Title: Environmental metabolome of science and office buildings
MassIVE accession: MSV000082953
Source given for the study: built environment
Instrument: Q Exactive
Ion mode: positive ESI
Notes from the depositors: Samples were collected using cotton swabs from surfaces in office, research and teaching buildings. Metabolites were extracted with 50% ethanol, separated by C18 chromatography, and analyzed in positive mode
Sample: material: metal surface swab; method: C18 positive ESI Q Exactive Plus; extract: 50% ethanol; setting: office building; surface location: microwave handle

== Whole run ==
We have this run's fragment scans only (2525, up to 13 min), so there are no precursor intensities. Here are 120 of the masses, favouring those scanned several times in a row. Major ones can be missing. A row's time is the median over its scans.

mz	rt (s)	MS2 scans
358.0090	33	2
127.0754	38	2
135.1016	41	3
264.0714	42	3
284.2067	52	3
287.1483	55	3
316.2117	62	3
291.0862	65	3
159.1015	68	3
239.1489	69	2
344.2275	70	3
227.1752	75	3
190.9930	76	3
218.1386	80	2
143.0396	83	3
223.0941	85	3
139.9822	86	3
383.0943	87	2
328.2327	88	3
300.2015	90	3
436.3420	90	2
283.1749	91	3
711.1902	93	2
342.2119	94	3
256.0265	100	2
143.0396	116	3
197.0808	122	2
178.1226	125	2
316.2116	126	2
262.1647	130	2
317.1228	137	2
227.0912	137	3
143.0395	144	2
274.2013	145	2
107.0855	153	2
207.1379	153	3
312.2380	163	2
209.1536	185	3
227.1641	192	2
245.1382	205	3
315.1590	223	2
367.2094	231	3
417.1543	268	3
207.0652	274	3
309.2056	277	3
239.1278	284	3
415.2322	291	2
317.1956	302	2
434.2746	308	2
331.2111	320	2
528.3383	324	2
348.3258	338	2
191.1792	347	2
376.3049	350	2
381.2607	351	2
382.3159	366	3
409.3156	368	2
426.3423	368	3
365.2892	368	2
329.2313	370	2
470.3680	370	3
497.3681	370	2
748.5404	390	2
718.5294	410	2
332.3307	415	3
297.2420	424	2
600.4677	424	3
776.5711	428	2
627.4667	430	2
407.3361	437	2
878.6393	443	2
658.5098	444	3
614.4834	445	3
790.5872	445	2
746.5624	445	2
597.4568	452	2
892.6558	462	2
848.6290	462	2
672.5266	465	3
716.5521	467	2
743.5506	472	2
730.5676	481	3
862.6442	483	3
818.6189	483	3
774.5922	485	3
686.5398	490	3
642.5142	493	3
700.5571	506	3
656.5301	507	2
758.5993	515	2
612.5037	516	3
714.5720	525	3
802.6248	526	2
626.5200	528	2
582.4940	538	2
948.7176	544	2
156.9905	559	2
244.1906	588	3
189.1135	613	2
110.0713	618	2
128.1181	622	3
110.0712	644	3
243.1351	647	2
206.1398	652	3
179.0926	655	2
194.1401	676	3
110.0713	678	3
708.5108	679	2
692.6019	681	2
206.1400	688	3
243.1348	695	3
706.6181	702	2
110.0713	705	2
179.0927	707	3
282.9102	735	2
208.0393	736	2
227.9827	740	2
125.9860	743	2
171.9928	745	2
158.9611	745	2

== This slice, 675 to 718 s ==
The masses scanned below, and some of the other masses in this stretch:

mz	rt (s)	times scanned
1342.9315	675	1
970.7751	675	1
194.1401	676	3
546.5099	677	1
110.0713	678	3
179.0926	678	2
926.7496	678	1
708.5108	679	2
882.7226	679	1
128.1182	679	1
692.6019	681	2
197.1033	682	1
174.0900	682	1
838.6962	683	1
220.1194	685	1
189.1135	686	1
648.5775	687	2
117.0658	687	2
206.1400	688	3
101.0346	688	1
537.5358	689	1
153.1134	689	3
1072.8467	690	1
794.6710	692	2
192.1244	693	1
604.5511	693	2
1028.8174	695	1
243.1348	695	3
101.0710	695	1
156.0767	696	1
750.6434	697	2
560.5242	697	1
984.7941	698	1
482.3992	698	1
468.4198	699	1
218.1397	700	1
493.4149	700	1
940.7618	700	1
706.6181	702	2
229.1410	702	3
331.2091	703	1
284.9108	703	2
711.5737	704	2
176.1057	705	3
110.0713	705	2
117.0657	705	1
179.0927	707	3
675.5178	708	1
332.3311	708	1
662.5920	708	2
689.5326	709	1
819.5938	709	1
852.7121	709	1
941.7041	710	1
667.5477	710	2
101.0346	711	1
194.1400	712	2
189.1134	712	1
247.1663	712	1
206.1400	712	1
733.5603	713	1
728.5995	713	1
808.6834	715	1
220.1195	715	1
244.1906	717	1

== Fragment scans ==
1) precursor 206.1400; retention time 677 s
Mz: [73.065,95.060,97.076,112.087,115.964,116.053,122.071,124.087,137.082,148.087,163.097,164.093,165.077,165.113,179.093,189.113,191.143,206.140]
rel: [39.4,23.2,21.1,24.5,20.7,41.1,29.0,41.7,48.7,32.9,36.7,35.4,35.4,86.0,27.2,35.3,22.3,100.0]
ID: Tentative composition C10H16N5+.
Peak assignments: 95.060 C5H7N2+; 97.076 C5H9N2+; 112.087 C5H10N3+; 122.071 C6H8N3+; 124.087 C6H10N3+; 137.082 C6H9N4+; 148.087 C8H10N3+; 163.097 C8H11N4+; 164.093 C7H10N5+; 165.113 C8H13N4+; 189.113 C10H13N4+; 206.140 C10H16N5+ precursor

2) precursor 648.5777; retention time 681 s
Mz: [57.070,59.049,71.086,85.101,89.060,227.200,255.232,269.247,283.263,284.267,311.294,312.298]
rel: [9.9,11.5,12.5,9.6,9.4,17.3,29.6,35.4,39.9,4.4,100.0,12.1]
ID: Ranked ion formulas (unconfirmed): C37H78NO7+, score 0.54. If right, neutral C37H74O7, [M+NH4]+. Under C37H78NO7+: fragment formulas: 311.294 C20H39O2+, 283.263 C18H35O2+, 269.247 C17H33O2+, 255.232 C16H31O2+, 227.200 C14H27O2+, 85.101 C6H13+, 71.086 C5H11+, 59.049 C3H7O+, 57.070 C4H9+. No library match.

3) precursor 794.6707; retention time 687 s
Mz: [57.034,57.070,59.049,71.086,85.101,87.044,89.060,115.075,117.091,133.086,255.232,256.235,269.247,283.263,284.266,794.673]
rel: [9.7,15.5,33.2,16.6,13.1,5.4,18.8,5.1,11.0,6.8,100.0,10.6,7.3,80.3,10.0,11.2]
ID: C44H92NO10+; most likely C44H88O10 as [M+NH4]+. No structure assigned.
Peak assignments: 57.034 C3H5O+; 57.070 C4H9+; 59.049 C3H7O+; 71.086 C5H11+; 85.101 C6H13+; 87.044 C4H7O2+; 115.075 C6H11O2+; 117.091 C6H13O2+; 255.232 C16H31O2+; 269.247 C17H33O2+; 283.263 C18H35O2+; 794.673 C44H92NO10+ precursor
Candidates for C44H88O10 [M+NH4]+, with the chance of each: 48% CCCCCCCCCCCCCCCC(=O)OCCOCCOCCOCCOCCOCCOCCOCCOCCCCCCCCCCCC; 5% CCCCCCCCCCCCCCOCCOCCOCCOCCOCCOCCOCCOCCOC(=O)CCCCCCCCCCCCC (in silico); 47% other

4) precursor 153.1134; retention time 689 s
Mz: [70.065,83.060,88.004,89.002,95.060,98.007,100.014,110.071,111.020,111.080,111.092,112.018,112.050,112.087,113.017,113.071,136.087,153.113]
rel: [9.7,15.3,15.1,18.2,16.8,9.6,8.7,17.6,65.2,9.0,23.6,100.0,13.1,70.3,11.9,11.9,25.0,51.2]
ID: The ion is C7H13N4+.

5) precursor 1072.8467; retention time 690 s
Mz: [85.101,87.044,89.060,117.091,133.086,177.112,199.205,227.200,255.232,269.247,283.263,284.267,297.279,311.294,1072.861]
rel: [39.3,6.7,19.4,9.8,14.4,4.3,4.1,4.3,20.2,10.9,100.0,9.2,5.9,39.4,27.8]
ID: Fragments with one fitting formula: 133.086 C6H13O3+, 117.091 C6H13O2+, 89.060 C4H9O2+, 87.044 C4H7O2+, 85.101 C6H13+. No formula scored well. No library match.

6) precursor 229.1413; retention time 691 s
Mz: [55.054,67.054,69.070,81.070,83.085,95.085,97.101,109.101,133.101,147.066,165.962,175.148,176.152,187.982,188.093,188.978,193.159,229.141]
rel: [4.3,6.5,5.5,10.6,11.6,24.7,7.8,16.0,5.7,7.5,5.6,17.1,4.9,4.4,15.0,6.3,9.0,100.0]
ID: No formula scored well. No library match.

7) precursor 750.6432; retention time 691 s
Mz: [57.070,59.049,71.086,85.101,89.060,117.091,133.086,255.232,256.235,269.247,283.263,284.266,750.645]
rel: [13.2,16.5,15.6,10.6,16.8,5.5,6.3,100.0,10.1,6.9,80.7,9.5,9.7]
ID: Fragments with one fitting formula: 133.086 C6H13O3+, 117.091 C6H13O2+, 89.060 C4H9O2+, 85.101 C6H13+, 71.086 C5H11+, 59.049 C3H7O+, 57.070 C4H9+. No formula scored well. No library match.

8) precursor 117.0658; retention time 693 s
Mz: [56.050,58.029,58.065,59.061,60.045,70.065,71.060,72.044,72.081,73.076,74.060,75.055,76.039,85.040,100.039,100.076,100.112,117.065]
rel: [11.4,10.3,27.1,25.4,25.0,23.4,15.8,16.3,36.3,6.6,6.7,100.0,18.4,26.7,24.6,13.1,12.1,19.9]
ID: C4H9N2O2+; most likely C4H8N2O2 as [M+H]+. No structure assigned.
Peak assignments: 56.050 C3H6N+; 58.029 C2H4NO+; 58.065 C3H8N+; 59.061 C2H7N2+; 60.045 C2H6NO+; 71.060 C3H7N2+; 72.044 C3H6NO+; 73.076 C3H9N2+; 74.060 C3H8NO+; 75.055 C2H7N2O+; 76.039 C2H6NO2+; 85.040 C3H5N2O+; 100.039 C4H6NO2+; 117.065 C4H9N2O2+ precursor
Candidates for C4H8N2O2 [M+H]+, with the chance of each: 13% CC(=O)NNC(C)=O; 4% N-Acetylglycinamide, CC(=O)NCC(N)=O; 83% other

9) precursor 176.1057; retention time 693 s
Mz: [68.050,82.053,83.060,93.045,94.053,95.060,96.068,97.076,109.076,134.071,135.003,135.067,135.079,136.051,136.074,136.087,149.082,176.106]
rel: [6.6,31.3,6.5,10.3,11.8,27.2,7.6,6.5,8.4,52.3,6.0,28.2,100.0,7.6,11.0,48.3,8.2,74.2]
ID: Fragments with one fitting formula: 149.082 C7H9N4+, 136.087 C7H10N3+, 135.067 C6H7N4+, 134.071 C7H8N3+, 109.076 C6H9N2+, 68.050 C4H6N+. No formula scored well. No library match.

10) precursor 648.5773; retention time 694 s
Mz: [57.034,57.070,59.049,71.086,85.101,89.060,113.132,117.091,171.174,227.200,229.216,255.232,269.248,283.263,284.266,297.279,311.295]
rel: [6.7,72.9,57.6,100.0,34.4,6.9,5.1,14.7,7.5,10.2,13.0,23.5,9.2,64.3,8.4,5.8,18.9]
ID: Ranked ion formulas (unconfirmed): C37H78NO7+, score 0.60. If right, neutral C37H74O7, [M+NH4]+. Under C37H78NO7+: assigned product ions: 311.295 C20H39O2+, 297.279 C19H37O2+, 283.263 C18H35O2+, 269.248 C17H33O2+, 255.232 C16H31O2+, 229.216 C14H29O2+, 227.200 C14H27O2+, 171.174 C11H23O+, 117.091 C6H13O2+, 113.132 C8H17+, 85.101 C6H13+, 71.086 C5H11+, 59.049 C3H7O+, 57.070 C4H9+, 57.034 C3H5O+. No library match.

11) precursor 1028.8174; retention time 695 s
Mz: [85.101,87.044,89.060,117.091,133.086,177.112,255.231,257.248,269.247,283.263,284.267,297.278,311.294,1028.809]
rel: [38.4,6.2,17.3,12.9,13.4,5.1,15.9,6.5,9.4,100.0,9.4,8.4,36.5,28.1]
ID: Fragments with one fitting formula: 133.086 C6H13O3+, 117.091 C6H13O2+, 89.060 C4H9O2+, 87.044 C4H7O2+, 85.101 C6H13+. No formula scored well. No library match.

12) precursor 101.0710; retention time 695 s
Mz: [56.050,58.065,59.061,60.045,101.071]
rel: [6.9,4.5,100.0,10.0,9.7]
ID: C4H9N2O+; most likely C4H8N2O as [M+H]+. No structure assigned.
Peak assignments: 56.050 C3H6N+; 58.065 C3H8N+; 59.061 C2H7N2+; 60.045 C2H6NO+; 101.071 C4H9N2O+ precursor

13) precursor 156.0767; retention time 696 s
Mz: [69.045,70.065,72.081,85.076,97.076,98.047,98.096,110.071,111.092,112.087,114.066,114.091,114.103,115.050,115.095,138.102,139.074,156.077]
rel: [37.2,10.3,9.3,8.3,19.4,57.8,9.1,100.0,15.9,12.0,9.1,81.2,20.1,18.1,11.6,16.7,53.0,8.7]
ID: [M+H]+ of C6H9N3O2; best candidate, uncertain: histidine, NC(Cc1c[nH]cn1)C(=O)O.
Peak assignments: 69.045 C3H5N2+; 70.065 C4H8N+; 72.081 C4H10N+; 85.076 C4H9N2+; 97.076 C5H9N2+; 110.071 C5H8N3+; 112.087 C5H10N3+; 114.066 C4H8N3O+; 115.050 C4H7N2O2+; 139.074 C6H9N3O+•; 156.077 C6H10N3O2+ precursor
Candidates for C6H9N3O2 [M+H]+, with the chance of each: 56% histidine, NC(Cc1c[nH]cn1)C(=O)O; 44% other

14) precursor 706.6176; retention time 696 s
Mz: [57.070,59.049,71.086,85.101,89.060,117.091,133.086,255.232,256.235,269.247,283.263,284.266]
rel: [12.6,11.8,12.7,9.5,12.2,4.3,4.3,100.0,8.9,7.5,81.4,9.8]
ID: Tentatively CCCCCCCCCCCCCCCC(=O)OCCOCCOCCOCCOCCOCCOCCCCCCCCCCCC or a related isomer (C40H80O8, [M+NH4]+).
Peak assignments: 57.070 C4H9+; 59.049 C3H7O+; 71.086 C5H11+; 85.101 C6H13+; 117.091 C6H13O2+; 255.232 C16H31O2+; 269.247 C17H33O2+; 283.263 C18H35O2+

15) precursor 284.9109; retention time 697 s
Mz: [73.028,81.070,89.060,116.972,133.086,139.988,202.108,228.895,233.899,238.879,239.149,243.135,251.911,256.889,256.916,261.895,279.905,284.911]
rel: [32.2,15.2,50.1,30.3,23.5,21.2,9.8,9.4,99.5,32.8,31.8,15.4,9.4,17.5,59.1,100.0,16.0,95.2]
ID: Reads as inorganic or metal-containing ion.

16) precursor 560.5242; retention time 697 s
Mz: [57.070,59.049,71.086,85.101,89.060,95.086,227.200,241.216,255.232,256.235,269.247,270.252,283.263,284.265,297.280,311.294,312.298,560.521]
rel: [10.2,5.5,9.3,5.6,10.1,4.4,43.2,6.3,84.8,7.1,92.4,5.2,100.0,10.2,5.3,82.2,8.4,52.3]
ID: Fragments with one fitting formula: 89.060 C4H9O2+, 85.101 C6H13+, 71.086 C5H11+, 59.049 C3H7O+, 57.070 C4H9+. Ranked ion formulas (unconfirmed): C33H70NO5+, score 0.50. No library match.

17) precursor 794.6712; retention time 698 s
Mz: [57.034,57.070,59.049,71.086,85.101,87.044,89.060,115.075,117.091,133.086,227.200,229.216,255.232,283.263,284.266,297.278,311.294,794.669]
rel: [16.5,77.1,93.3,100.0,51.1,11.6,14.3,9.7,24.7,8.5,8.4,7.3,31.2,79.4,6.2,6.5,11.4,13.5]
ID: C44H92NO10+; most likely C44H88O10 as [M+NH4]+. No structure assigned. This scan alone may not settle the call.
Peak assignments: 57.034 C3H5O+; 57.070 C4H9+; 59.049 C3H7O+; 71.086 C5H11+; 85.101 C6H13+; 87.044 C4H7O2+; 115.075 C6H11O2+; 117.091 C6H13O2+; 227.200 C14H27O2+; 229.216 C14H29O2+; 255.232 C16H31O2+; 283.263 C18H35O2+; 297.278 C19H37O2+; 311.294 C20H39O2+; 794.669 C44H92NO10+ precursor
Candidates for C44H88O10 [M+NH4]+, with the chance of each: 35% CCCCCCCCCCCCCCCC(=O)OCCOCCOCCOCCOCCOCCOCCOCCOCCCCCCCCCCCC; 3% CCCCCCCCCCCCCCOCCOCCOCCOCCOCCOCCOCCOCCOC(=O)CCCCCCCCCCCCC (in silico); 62% other

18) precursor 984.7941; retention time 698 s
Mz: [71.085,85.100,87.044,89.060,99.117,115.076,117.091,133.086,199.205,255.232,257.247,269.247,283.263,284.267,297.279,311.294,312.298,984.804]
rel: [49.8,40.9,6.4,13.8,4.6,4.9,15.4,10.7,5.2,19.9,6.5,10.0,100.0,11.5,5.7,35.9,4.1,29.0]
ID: Fragments with one fitting formula: 133.086 C6H13O3+, 117.091 C6H13O2+, 89.060 C4H9O2+, 87.044 C4H7O2+. No formula scored well. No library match.

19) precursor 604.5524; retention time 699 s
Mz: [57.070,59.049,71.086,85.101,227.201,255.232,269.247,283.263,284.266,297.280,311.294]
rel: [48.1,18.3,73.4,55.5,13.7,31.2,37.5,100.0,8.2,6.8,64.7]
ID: Fragments with one fitting formula: 85.101 C6H13+, 71.086 C5H11+, 59.049 C3H7O+, 57.070 C4H9+. Ranked ion formulas (unconfirmed): C35H74NO6+, score 0.12. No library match.

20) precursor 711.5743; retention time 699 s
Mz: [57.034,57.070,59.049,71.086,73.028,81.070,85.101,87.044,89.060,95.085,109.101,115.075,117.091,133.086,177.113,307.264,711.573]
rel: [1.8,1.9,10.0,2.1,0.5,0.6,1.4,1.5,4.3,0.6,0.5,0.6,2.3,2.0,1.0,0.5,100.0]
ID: Comes out with scan 14, and together they fit one molecule, C40H80O8, as [M+NH4]+ there and [M+Na]+ here. Tentatively CCCCCCCCCCCCCCCC(=O)OCCOCCOCCOCCOCCOCCOCCCCCCCCCCCC or a related isomer (C40H80O8, [M+Na]+). This ion alone may not settle the call.
Peak assignments: 57.034 C3H5O+; 57.070 C4H9+; 59.049 C3H7O+; 71.086 C5H11+; 73.028 C3H5O2+; 81.070 C6H9+; 85.101 C6H13+; 87.044 C4H7O2+; 95.085 C7H11+; 109.101 C8H13+; 115.075 C6H11O2+; 117.091 C6H13O2+; 307.264 C20H35O2+; 711.573 C40H80NaO8+ precursor

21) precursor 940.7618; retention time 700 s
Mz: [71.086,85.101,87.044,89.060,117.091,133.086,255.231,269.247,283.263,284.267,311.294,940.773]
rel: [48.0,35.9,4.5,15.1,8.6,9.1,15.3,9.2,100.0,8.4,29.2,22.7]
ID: Fragments with one fitting formula: 133.086 C6H13O3+, 117.091 C6H13O2+, 89.060 C4H9O2+, 85.101 C6H13+, 71.086 C5H11+. No formula scored well. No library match.

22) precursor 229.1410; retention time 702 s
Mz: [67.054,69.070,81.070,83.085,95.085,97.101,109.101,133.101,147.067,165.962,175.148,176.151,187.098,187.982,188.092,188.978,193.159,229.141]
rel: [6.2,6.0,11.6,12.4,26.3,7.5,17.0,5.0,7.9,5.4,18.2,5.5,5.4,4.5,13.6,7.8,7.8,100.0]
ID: No formula scored well. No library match.

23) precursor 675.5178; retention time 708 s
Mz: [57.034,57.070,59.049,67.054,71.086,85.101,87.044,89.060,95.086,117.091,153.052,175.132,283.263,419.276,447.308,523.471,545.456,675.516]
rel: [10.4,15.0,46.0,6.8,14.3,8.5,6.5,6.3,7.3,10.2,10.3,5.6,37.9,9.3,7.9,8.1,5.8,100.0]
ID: Tentative composition C39H72NaO7+.
Peak assignments: 57.034 C3H5O+; 57.070 C4H9+; 59.049 C3H7O+; 67.054 C5H7+; 71.086 C5H11+; 85.101 C6H13+; 87.044 C4H7O2+; 95.086 C7H11+; 117.091 C6H13O2+; 153.052 C6H10NaO3+; 175.132 C9H19O3+; 283.263 C18H35O2+; 419.276 C23H40NaO5+; 447.308 C25H44NaO5+; 523.471 C33H63O4+; 545.456 C35H61O4+; 675.516 C39H72NaO7+ precursor

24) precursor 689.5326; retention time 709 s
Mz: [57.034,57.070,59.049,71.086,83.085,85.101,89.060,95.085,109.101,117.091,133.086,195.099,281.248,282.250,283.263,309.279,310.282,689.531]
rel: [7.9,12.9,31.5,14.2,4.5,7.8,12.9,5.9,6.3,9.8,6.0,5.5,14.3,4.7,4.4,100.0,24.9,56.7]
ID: Fragments with one fitting formula: 133.086 C6H13O3+, 117.091 C6H13O2+, 109.101 C8H13+, 95.085 C7H11+, 89.060 C4H9O2+, 85.101 C6H13+, 71.086 C5H11+, 59.049 C3H7O+, 57.070 C4H9+, 57.034 C3H5O+. No formula scored well. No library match.

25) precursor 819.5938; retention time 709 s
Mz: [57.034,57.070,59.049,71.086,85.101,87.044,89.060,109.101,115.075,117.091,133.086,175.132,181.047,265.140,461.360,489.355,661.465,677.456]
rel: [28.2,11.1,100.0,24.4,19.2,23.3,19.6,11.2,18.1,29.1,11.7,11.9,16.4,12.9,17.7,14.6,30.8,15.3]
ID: Fragments with one fitting formula: 133.086 C6H13O3+, 117.091 C6H13O2+, 115.075 C6H11O2+, 109.101 C8H13+, 89.060 C4H9O2+, 87.044 C4H7O2+, 85.101 C6H13+, 71.086 C5H11+, 59.049 C3H7O+, 57.070 C4H9+, 57.034 C3H5O+. No formula scored well. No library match.

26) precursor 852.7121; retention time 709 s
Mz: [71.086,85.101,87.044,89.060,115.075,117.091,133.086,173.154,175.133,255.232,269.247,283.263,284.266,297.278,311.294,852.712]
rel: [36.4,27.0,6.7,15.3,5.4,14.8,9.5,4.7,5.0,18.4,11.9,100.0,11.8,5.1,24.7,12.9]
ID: Fragments with one fitting formula: 133.086 C6H13O3+, 117.091 C6H13O2+, 115.075 C6H11O2+, 89.060 C4H9O2+, 87.044 C4H7O2+, 85.101 C6H13+, 71.086 C5H11+. No formula scored well. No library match.

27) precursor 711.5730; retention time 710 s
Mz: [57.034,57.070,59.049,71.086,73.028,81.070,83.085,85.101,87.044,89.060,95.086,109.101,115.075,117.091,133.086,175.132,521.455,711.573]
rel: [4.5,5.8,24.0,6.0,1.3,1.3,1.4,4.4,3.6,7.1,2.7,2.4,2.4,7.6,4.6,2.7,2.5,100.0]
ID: This mass peaks at the same time as that of scan 14, and the two masses fit one molecule, C40H80O8, as [M+NH4]+ there and [M+Na]+ here. From this scan alone: Fragments with one fitting formula: 133.086 C6H13O3+, 117.091 C6H13O2+, 115.075 C6H11O2+, 109.101 C8H13+, 95.086 C7H11+, 89.060 C4H9O2+, 87.044 C4H7O2+, 85.101 C6H13+, 83.085 C6H11+, 81.070 C6H9+, 73.028 C3H5O2+, 71.086 C5H11+, 59.049 C3H7O+, 57.070 C4H9+, 57.034 C3H5O+. No formula scored well. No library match.

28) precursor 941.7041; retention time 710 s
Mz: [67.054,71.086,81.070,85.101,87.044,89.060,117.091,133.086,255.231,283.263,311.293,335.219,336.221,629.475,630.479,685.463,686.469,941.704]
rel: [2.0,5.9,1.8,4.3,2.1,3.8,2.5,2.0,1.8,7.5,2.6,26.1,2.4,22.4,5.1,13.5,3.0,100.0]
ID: C55H98NaO10+; most likely C55H98O10 as [M+Na]+. No structure assigned.
Peak assignments: 67.054 C5H7+; 71.086 C5H11+; 81.070 C6H9+; 85.101 C6H13+; 87.044 C4H7O2+; 117.091 C6H13O2+; 255.231 C16H31O2+; 283.263 C18H35O2+; 335.219 C18H32NaO4+; 629.475 C37H66NaO6+; 685.463 C39H66NaO8+; 941.704 C55H98NaO10+ precursor

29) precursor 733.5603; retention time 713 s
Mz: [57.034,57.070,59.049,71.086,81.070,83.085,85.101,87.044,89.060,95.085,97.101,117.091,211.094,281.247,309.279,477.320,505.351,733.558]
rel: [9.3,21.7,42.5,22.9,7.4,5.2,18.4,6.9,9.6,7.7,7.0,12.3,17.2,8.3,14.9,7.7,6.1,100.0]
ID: Tentative composition C42H78NaO8+. This ion alone may not settle the call.
Peak assignments: 57.034 C3H5O+; 57.070 C4H9+; 59.049 C3H7O+; 71.086 C5H11+; 81.070 C6H9+; 83.085 C6H11+; 85.101 C6H13+; 87.044 C4H7O2+; 95.085 C7H11+; 97.101 C7H13+; 117.091 C6H13O2+; 211.094 C9H16NaO4+; 281.247 C18H33O2+; 309.279 C20H37O2+; 505.351 C28H50NaO6+; 733.558 C42H78NaO8+ precursor

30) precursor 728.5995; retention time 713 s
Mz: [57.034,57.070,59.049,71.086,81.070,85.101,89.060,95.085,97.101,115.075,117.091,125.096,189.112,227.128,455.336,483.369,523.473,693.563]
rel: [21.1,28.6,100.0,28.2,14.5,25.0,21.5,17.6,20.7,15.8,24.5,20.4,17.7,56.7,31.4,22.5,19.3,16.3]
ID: Losses from the precursor: H2O + NH3 to 693.563. Fragments with one fitting formula: 125.096 C8H13O+, 117.091 C6H13O2+, 115.075 C6H11O2+, 97.101 C7H13+, 95.085 C7H11+, 89.060 C4H9O2+, 85.101 C6H13+, 81.070 C6H9+, 71.086 C5H11+, 59.049 C3H7O+, 57.070 C4H9+, 57.034 C3H5O+. No formula scored well. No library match.

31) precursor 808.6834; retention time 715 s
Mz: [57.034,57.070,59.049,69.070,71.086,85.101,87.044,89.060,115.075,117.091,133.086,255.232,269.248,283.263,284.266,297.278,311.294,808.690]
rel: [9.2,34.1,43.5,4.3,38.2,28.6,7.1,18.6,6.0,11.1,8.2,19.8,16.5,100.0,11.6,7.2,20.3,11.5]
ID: Fragments with one fitting formula: 133.086 C6H13O3+, 117.091 C6H13O2+, 115.075 C6H11O2+, 89.060 C4H9O2+, 87.044 C4H7O2+, 85.101 C6H13+, 71.086 C5H11+, 59.049 C3H7O+, 57.070 C4H9+, 57.034 C3H5O+. No formula scored well. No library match.

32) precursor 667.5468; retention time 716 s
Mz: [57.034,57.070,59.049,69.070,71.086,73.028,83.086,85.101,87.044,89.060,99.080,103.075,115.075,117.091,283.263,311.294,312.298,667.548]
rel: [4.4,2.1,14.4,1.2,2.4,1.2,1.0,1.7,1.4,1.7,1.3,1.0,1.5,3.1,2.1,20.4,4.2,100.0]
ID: Fragments with one fitting formula: 117.091 C6H13O2+, 115.075 C6H11O2+, 99.080 C6H11O+, 89.060 C4H9O2+, 87.044 C4H7O2+, 85.101 C6H13+, 73.028 C3H5O2+, 71.086 C5H11+, 69.070 C5H9+, 59.049 C3H7O+, 57.070 C4H9+, 57.034 C3H5O+. No formula scored well. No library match.

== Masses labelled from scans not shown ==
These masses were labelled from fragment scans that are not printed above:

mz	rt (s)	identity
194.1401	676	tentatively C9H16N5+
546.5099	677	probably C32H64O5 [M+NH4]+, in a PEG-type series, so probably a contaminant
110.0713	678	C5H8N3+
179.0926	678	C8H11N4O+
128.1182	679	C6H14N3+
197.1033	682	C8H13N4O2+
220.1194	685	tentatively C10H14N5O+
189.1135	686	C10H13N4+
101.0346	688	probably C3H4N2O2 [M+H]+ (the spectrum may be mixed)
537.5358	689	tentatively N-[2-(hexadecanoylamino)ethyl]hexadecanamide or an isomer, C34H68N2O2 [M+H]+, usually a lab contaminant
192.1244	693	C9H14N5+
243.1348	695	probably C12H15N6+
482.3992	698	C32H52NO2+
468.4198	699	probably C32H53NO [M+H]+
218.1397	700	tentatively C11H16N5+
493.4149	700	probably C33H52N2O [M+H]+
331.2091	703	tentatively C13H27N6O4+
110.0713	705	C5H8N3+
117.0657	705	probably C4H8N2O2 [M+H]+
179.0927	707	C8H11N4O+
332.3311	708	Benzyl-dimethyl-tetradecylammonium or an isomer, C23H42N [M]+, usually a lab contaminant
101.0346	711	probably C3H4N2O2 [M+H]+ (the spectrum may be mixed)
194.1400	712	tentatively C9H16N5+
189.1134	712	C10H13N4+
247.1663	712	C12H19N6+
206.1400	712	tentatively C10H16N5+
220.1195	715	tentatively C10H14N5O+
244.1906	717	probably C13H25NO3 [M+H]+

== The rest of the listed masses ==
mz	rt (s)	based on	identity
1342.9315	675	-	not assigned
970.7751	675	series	likely an ethoxylated polymer, one of a series with steps of C2H4O
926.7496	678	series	likely an ethoxylated polymer, one of a series with steps of C2H4O
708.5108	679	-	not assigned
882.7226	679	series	likely an ethoxylated polymer, one of a series with steps of C2H4O
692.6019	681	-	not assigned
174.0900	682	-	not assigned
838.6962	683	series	likely an ethoxylated polymer, one of a series with steps of C2H4O
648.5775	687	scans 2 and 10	not assigned
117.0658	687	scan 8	probably C4H8N2O2 [M+H]+
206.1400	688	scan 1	tentatively C10H16N5+
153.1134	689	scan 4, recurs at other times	probably C7H13N4+ (perhaps background, or a peak's tail)
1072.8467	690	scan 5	not assigned
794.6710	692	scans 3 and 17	probably C44H88O10 [M+NH4]+, in a PEG-type series, so probably a contaminant
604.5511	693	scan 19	not assigned
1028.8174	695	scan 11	not assigned
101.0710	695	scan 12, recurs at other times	probably C4H8N2O [M+H]+ (perhaps background, or a peak's tail)
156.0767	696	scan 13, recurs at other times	tentatively histidine, C6H9N3O2 [M+H]+ (perhaps background, or a peak's tail)
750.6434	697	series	likely an ethoxylated polymer, one of a series with steps of C2H4O
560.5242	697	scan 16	not assigned
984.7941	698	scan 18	not assigned
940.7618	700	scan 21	not assigned
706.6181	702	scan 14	tentatively CCCCCCCCCCCCCCCC(=O)OCCOCCOCCOCCOCCOCCOCCCCCCCCCCCC or an isomer, C40H80O8 [M+NH4]+, usually a lab contaminant
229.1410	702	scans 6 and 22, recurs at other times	not assigned (perhaps background, or a peak's tail)
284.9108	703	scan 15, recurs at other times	probably an inorganic or metal-containing ion (perhaps background, or a peak's tail)
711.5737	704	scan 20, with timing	probably [M+Na]+ of the molecule that gives 706.6181 (C40H80O8), usually a lab contaminant
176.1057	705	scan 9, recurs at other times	not assigned (perhaps background, or a peak's tail)
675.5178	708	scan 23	tentatively C39H72NaO7+
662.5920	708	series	likely an ethoxylated polymer, one of a series with steps of C2H4O
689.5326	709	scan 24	not assigned
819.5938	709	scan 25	not assigned
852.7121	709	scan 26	not assigned
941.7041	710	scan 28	probably C55H98O10 [M+Na]+
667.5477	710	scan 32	not assigned
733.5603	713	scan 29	tentatively C42H78NaO8+
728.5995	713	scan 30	not assigned
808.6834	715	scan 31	not assigned

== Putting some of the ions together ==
- At 702 s, 2 masses probably come from one molecule, tentatively CCCCCCCCCCCCCCCC(=O)OCCOCCOCCOCCOCCOCCOCCCCCCCCCCCC or an isomer (C40H80O8), usually a lab contaminant: 706.6181 [M+NH4]+ and 711.5737 [M+Na]+.